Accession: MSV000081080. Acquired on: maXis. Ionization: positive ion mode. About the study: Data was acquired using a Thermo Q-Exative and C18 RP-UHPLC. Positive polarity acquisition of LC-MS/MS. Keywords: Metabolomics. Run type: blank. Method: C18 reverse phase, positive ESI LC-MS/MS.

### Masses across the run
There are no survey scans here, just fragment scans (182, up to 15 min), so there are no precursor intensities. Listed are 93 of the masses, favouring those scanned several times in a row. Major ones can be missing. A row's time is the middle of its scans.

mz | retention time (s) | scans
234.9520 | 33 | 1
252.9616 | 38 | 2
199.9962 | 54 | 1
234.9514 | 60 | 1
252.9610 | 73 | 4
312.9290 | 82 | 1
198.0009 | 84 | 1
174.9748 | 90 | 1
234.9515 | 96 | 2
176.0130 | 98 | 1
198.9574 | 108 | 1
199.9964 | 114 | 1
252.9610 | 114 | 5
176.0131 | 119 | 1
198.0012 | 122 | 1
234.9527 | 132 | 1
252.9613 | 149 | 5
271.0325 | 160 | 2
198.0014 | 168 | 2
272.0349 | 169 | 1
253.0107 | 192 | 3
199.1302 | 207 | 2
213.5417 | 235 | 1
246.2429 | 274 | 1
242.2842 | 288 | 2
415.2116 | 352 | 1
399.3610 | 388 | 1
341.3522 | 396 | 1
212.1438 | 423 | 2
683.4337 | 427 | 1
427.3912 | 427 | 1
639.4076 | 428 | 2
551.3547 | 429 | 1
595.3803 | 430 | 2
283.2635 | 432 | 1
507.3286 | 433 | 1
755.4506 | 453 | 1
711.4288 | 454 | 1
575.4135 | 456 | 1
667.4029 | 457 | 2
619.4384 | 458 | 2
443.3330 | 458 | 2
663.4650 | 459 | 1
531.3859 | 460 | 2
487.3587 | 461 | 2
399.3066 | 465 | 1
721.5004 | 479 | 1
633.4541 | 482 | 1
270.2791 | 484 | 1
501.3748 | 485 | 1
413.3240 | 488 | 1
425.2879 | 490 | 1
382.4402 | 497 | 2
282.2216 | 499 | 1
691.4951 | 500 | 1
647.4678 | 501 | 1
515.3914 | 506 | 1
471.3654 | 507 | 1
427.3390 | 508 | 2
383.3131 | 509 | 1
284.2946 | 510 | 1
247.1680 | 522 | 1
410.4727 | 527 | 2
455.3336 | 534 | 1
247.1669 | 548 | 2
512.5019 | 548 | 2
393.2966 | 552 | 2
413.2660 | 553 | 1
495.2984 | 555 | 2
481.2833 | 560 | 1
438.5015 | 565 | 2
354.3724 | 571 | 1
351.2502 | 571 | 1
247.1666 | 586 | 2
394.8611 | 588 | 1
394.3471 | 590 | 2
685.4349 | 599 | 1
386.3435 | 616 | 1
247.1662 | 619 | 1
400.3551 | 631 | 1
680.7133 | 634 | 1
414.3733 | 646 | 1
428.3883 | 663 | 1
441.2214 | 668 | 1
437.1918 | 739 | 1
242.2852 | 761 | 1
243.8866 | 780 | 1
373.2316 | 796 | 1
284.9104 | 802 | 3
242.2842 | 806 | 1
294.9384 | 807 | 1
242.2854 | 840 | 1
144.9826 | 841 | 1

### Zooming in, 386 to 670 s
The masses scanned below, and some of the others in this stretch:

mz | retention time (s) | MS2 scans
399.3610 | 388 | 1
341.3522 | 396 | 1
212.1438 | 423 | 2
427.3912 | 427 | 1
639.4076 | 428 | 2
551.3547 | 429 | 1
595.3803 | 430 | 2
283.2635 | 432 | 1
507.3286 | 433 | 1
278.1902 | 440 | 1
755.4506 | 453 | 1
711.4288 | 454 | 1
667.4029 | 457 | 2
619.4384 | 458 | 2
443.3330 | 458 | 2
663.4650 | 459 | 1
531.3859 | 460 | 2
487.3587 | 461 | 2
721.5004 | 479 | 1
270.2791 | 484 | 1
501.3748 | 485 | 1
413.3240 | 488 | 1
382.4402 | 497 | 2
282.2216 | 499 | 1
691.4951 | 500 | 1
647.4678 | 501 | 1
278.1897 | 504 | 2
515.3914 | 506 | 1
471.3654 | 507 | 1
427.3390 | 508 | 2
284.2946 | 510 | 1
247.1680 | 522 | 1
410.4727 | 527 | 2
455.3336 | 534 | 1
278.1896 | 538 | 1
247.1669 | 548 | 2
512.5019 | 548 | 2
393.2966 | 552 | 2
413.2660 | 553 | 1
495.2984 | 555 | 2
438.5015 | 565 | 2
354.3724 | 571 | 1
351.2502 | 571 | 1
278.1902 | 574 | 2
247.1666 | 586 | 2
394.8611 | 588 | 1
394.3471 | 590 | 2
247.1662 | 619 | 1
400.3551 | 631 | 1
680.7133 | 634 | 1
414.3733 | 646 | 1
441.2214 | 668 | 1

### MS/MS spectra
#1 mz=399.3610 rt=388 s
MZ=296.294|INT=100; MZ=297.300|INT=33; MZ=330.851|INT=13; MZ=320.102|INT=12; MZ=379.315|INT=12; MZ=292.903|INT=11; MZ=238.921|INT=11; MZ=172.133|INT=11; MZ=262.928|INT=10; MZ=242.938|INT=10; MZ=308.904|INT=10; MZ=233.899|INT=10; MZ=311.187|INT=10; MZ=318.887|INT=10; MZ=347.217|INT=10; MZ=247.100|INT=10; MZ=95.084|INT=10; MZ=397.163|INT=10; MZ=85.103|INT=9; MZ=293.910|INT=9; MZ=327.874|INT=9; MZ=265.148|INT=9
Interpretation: Fragment formulas: 296.294 C19H38NO+, 172.133 C9H18NO2+. Tentative composition C23H47N2O3+.

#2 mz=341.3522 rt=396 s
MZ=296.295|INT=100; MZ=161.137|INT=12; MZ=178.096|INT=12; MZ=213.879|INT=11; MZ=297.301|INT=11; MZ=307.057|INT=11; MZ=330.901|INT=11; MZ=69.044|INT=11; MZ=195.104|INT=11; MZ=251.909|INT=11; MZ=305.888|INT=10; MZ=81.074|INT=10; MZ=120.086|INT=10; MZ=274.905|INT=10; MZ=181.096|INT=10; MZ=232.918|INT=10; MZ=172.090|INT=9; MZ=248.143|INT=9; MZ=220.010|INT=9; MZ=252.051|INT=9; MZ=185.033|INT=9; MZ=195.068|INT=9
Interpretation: Tentative composition C21H45N2O+. A better scan would help confirm this.

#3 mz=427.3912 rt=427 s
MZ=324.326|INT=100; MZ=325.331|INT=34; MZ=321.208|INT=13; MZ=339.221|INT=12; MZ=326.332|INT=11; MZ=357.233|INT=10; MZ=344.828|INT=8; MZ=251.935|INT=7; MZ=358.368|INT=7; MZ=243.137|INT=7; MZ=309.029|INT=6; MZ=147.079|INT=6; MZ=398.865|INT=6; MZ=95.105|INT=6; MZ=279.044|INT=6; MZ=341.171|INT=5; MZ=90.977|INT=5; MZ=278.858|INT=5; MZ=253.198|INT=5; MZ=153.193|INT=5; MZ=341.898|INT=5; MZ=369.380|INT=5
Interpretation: Fragment formulas: 358.368 C22H48NO2+, 324.326 C21H42NO+, 147.079 C10H11O+. Tentative composition C25H51N2O3+. (p = 0.58).
Chance of each structure for C25H50N2O3 [M+H]+:
carboxymethyl-dimethyl-[3-(octadecanoylamino)propyl]azanium, CCCCCCCCCCCCCCCCCC(=O)NCCC[N+](C)(C)CC(=O)[O-] (39%)
CC(C)CCCCCCCCCCCCCCC(=O)NCCC[N+](C)(C)CC(=O)[O-] (3%)
none of these (58%)

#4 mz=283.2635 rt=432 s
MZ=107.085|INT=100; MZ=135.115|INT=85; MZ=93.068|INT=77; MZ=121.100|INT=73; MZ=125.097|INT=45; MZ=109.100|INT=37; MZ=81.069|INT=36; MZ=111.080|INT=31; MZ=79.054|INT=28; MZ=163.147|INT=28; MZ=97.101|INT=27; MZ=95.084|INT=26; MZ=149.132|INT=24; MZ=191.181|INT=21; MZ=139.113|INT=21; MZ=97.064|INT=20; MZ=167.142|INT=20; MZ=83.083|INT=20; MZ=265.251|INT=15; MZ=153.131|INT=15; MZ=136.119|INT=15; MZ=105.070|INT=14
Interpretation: Fragment formulas: 125.097 C8H13O+, 121.100 C9H13+, 109.100 C8H13+, 107.085 C8H11+. C18H35O2+; most likely C18H34O2 as [M+H]+. No structure assigned. (p = 0.85)

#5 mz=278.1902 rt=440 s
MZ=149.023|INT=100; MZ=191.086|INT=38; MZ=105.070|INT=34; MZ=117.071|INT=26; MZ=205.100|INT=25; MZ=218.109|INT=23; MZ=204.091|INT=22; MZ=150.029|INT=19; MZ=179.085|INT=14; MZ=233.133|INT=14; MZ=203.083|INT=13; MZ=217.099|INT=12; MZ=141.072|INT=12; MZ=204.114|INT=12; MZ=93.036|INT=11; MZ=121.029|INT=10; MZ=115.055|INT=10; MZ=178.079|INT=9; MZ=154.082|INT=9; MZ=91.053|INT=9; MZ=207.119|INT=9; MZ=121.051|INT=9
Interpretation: Assigned product ions: 205.100 C16H13+, 191.086 C15H11+, 117.071 C9H9+, 105.070 C8H9+. The ion is C20H24N+. Much of the strong signal is not assigned to this ion.

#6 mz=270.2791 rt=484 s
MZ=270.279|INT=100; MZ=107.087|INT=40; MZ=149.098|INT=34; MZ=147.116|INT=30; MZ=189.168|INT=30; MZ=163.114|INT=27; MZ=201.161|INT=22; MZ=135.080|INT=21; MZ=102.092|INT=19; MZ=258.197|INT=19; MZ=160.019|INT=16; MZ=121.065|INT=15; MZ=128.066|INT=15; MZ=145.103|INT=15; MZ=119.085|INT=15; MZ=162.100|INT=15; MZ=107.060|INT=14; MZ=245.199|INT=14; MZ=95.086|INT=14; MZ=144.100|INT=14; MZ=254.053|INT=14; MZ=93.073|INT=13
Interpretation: Fragments: 107.087 C8H11+, 102.092 C5H12NO+, 95.086 C7H11+. Tentative composition C17H36NO+. Much of the strong signal is not assigned to this ion.

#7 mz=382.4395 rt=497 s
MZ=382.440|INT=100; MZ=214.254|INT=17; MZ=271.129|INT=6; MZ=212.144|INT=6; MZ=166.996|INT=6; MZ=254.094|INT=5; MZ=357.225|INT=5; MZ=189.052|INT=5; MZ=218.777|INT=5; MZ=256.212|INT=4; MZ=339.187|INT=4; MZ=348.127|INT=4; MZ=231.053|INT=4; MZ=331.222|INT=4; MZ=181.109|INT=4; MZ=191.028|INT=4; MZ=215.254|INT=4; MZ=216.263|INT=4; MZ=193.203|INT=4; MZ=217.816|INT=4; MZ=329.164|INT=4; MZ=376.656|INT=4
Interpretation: Tentative composition C26H56N+. A better scan would help confirm this.

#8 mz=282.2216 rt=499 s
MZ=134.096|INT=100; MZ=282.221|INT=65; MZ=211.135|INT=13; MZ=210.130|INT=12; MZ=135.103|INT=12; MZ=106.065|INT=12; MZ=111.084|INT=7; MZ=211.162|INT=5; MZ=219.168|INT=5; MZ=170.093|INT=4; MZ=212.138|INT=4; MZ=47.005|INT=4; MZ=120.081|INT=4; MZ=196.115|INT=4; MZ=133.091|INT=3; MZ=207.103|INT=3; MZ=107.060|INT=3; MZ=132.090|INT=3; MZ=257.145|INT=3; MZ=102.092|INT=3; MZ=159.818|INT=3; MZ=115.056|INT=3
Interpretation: Likely DBDPA, CC(C)(C)c1ccc(Nc2ccc(C(C)(C)C)cc2)cc1 or a close isomer (C20H27N, [M+H]+). A better scan would help confirm this. (p = 0.70).
Chance of each structure for C20H27N [M+H]+:
DBDPA, CC(C)(C)c1ccc(Nc2ccc(C(C)(C)C)cc2)cc1 (47%)
N-phenyl-4-(2,4,4-trimethylpentan-2-yl)aniline, CC(C)(C)CC(C)(C)c1ccc(Nc2ccccc2)cc1 (14%)
none of these (39%)

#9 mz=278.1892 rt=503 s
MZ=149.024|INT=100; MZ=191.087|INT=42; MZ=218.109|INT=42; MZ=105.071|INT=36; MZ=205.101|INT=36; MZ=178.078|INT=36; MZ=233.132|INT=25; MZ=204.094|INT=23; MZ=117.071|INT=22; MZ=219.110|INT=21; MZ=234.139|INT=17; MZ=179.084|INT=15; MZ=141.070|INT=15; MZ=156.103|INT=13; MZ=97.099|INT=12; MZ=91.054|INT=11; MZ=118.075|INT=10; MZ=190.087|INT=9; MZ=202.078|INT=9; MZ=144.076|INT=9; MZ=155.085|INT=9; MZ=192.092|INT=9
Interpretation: Fragments: 191.087 C15H11+, 105.071 C8H9+. The ion is C20H24N+. (p = 1.00)

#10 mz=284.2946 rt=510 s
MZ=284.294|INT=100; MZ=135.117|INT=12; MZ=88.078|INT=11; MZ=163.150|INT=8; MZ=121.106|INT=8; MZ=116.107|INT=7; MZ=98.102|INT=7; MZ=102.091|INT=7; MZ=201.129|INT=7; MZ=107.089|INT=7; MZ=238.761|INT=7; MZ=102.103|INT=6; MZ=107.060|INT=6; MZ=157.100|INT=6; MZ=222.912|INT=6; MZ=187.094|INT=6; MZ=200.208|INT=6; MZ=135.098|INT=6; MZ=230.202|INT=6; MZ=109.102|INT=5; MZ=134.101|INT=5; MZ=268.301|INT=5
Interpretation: Fragments: 135.117 C10H15+, 116.107 C6H14NO+, 109.102 C8H13+, 102.091 C5H12NO+. Tentative composition C18H38NO+.

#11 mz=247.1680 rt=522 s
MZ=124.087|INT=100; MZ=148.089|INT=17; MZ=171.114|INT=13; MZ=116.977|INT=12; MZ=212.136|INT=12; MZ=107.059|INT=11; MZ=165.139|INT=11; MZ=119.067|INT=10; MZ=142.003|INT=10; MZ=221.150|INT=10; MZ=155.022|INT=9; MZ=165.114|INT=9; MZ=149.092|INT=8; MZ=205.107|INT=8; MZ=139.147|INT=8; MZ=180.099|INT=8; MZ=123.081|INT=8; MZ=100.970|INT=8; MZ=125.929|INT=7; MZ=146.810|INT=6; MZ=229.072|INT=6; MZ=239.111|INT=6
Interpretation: Tentative composition C12H19N6+. A better scan would help confirm this. (p = 0.83)

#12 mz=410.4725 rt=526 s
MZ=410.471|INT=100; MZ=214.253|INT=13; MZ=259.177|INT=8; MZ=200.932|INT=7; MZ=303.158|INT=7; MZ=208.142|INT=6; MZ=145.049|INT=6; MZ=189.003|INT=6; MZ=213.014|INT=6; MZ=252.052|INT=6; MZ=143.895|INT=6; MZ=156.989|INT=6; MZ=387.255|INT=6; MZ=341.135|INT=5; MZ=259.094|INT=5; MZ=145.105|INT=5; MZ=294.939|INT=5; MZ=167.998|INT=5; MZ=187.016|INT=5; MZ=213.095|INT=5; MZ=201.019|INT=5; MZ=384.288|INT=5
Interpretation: Tentative composition C28H60N+.

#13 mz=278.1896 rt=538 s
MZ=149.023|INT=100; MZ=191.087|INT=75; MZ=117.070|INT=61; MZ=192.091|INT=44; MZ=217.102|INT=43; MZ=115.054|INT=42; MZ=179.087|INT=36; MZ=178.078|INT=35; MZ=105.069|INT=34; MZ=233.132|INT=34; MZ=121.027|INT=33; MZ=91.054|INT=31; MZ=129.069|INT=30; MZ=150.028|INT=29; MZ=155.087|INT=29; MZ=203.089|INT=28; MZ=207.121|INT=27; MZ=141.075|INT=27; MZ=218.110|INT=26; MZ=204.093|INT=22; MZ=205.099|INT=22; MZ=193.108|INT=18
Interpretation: The ion is C20H24N+. Much of the strong signal is not assigned to this ion.

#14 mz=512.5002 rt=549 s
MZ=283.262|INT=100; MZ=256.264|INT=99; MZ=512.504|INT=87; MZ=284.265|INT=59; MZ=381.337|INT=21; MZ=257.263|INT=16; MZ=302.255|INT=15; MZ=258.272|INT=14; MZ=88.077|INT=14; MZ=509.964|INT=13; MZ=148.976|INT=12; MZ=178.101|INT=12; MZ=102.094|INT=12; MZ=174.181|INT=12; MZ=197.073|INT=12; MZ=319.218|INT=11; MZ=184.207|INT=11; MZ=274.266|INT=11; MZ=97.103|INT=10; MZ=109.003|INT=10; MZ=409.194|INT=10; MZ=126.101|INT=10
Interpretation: Tentative composition C32H66NO3+. A better scan would help confirm this.

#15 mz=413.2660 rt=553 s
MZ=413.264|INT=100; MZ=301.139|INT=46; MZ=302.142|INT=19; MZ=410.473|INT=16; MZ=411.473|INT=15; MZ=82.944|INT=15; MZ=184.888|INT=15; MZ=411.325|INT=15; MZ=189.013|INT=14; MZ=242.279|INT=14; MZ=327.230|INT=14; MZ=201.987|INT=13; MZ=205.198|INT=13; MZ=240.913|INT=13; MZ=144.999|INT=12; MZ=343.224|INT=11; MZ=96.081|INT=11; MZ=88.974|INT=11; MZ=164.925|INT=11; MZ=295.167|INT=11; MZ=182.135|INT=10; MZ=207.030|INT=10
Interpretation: Assigned product ions: 301.139 C16H22NaO4+, 295.167 C18H24NaO2+. C24H38NaO4+; most likely C24H38O4 as [M+Na]+. No structure assigned. Much of the strong signal is not assigned to this ion.

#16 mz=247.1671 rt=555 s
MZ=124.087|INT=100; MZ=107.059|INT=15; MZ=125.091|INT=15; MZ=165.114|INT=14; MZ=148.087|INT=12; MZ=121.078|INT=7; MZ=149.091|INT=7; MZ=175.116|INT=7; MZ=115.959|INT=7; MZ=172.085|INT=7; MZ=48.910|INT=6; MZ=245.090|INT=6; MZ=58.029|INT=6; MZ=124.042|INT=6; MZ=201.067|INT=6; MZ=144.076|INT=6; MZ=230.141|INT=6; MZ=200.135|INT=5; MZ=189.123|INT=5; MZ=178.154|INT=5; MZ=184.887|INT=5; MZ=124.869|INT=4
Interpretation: The ion is C12H19N6+. A better scan would help confirm this. (p = 0.96)

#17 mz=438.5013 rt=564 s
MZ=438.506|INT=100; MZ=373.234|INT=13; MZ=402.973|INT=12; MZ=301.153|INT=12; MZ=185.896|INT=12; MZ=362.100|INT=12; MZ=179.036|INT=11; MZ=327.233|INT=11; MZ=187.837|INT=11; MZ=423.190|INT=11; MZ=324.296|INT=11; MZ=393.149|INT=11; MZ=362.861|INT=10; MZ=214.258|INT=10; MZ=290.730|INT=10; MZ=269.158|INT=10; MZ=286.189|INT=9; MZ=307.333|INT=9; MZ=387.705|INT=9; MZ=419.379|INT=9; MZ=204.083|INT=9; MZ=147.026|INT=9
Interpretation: Tentative composition C30H64N+. A better scan would help confirm this.

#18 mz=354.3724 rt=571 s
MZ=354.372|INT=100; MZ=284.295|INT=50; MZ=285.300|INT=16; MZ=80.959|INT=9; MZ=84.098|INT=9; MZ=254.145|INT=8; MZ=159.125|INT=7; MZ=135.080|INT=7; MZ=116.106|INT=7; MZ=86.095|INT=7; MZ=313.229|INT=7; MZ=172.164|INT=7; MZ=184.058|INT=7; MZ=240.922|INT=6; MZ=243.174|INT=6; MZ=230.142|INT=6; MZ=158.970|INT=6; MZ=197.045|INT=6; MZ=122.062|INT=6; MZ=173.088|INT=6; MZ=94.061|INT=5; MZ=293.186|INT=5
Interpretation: Assigned product ions: 284.295 C18H38NO+, 116.106 C6H14NO+. C23H48NO+; most likely C23H47NO as [M+H]+. No structure assigned.

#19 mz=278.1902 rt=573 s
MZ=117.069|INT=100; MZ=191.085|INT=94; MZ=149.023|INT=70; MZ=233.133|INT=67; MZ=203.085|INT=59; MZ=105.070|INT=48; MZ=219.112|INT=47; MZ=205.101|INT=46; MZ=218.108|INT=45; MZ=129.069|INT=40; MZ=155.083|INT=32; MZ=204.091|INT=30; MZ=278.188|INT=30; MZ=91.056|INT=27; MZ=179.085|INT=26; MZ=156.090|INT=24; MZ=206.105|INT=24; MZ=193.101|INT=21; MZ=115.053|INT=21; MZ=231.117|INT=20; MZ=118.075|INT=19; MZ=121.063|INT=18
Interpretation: Assigned product ions: 191.085 C15H11+, 117.069 C9H9+. The ion is C20H24N+. Much of the strong signal is not assigned to this ion.

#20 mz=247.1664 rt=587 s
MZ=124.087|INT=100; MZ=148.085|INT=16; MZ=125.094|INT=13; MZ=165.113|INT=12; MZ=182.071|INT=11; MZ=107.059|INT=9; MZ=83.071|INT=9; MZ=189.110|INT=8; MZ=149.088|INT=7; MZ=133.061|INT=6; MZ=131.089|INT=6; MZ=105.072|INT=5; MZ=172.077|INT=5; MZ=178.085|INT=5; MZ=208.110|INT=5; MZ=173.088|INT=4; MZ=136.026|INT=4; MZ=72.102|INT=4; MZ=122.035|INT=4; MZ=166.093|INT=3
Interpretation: The ion is C12H19N6+. A better scan would help confirm this. (p = 0.92)

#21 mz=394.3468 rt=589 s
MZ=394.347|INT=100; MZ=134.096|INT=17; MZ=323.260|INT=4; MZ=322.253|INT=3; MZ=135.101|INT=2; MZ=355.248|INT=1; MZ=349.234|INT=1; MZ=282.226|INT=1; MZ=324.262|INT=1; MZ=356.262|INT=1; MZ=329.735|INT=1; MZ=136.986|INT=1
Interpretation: Fragment formulas: 322.253 C23H32N+, 134.096 C9H12N+. Likely DODPA, CC(C)(C)CC(C)(C)c1ccc(Nc2ccc(C(C)(C)CC(C)(C)C)cc2)cc1 (C28H43N, [M+H]+). (p = 0.70).
Chance of each structure for C28H43N [M+H]+:
DODPA, CC(C)(C)CC(C)(C)c1ccc(Nc2ccc(C(C)(C)CC(C)(C)C)cc2)cc1 (70%)
CCCCCC(C)(C)c1ccc(Nc2ccc(C(C)(C)CCCCC)cc2)cc1 (12%)
CCC(C)(C)C(C)(C)c1ccc(Nc2ccc(C(C)(C)C(C)(C)CC)cc2)cc1 (4%)
none of these (14%)

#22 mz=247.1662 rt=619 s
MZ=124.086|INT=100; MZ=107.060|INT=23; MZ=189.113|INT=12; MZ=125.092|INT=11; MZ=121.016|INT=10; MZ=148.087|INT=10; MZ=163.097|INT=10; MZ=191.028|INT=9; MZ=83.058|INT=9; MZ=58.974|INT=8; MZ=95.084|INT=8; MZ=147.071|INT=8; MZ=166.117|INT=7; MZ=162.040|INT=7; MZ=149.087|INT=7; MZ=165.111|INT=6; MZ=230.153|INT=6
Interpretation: Tentative composition C12H19N6+. A better scan would help confirm this. (p = 0.90)

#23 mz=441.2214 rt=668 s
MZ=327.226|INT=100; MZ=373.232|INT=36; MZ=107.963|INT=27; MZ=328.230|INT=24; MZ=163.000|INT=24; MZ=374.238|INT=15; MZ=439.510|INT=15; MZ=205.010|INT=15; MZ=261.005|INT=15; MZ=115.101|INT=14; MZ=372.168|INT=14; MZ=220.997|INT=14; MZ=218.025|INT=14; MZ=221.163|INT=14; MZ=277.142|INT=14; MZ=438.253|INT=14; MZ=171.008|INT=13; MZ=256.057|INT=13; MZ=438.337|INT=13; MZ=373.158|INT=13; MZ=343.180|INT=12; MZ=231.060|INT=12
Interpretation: Mass differences fit C5H8 to 373.158.

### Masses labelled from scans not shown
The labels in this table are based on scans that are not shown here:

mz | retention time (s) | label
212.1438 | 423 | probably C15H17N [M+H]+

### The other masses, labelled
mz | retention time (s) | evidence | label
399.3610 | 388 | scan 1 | tentatively C23H47N2O3+
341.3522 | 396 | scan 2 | tentatively C21H45N2O+
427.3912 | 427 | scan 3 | tentatively C25H51N2O3+
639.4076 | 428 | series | probably a PEG-type polymer or detergent, one of a series with steps of C2H4O
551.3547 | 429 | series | probably a PEG-type polymer or detergent, one of a series with steps of C2H4O
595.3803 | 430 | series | probably a PEG-type polymer or detergent, one of a series with steps of C2H4O
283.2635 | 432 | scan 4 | probably C18H34O2 [M+H]+
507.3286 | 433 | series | probably a PEG-type polymer or detergent, one of a series with steps of C2H4O
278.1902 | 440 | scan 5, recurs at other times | probably C20H24N+ (the spectrum may be mixed) (perhaps background, or a peak's tail)
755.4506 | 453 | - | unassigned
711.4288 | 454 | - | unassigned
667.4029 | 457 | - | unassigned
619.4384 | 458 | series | probably a PEG-type polymer or detergent, one of a series with steps of C2H4O
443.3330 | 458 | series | probably a PEG-type polymer or detergent, one of a series with steps of C2H4O
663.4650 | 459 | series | probably a PEG-type polymer or detergent, one of a series with steps of C2H4O
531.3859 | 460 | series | probably a PEG-type polymer or detergent, one of a series with steps of C2H4O
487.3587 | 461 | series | probably a PEG-type polymer or detergent, one of a series with steps of C2H4O
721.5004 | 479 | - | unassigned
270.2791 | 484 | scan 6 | tentatively C17H36NO+ (the spectrum may be mixed)
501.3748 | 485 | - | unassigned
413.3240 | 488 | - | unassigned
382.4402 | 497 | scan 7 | tentatively C26H56N+
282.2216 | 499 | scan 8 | likely DBDPA or an isomer, C20H27N [M+H]+, usually a lab contaminant
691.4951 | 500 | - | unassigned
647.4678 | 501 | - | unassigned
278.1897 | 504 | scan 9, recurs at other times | C20H24N+ (perhaps background, or a peak's tail)
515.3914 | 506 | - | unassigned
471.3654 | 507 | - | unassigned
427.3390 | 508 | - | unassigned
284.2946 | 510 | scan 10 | tentatively C18H38NO+
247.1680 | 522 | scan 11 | tentatively C12H19N6+
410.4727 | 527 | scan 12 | tentatively C28H60N+
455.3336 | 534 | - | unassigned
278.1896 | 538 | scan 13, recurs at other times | probably C20H24N+ (the spectrum may be mixed) (perhaps background, or a peak's tail)
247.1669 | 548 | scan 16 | probably C12H19N6+
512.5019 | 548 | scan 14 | tentatively C32H66NO3+
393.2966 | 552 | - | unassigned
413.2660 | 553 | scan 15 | probably C24H38O4 [M+Na]+ (the spectrum may be mixed)
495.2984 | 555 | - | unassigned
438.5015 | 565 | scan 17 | tentatively C30H64N+
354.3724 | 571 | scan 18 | probably C23H47NO [M+H]+
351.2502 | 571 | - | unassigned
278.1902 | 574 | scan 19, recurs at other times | probably C20H24N+ (the spectrum may be mixed) (perhaps background, or a peak's tail)
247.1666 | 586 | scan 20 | probably C12H19N6+
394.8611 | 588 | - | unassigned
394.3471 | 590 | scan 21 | likely DODPA, C28H43N [M+H]+, usually a lab contaminant
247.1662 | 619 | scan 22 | tentatively C12H19N6+
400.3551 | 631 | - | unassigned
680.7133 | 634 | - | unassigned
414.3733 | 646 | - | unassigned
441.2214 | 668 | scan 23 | unassigned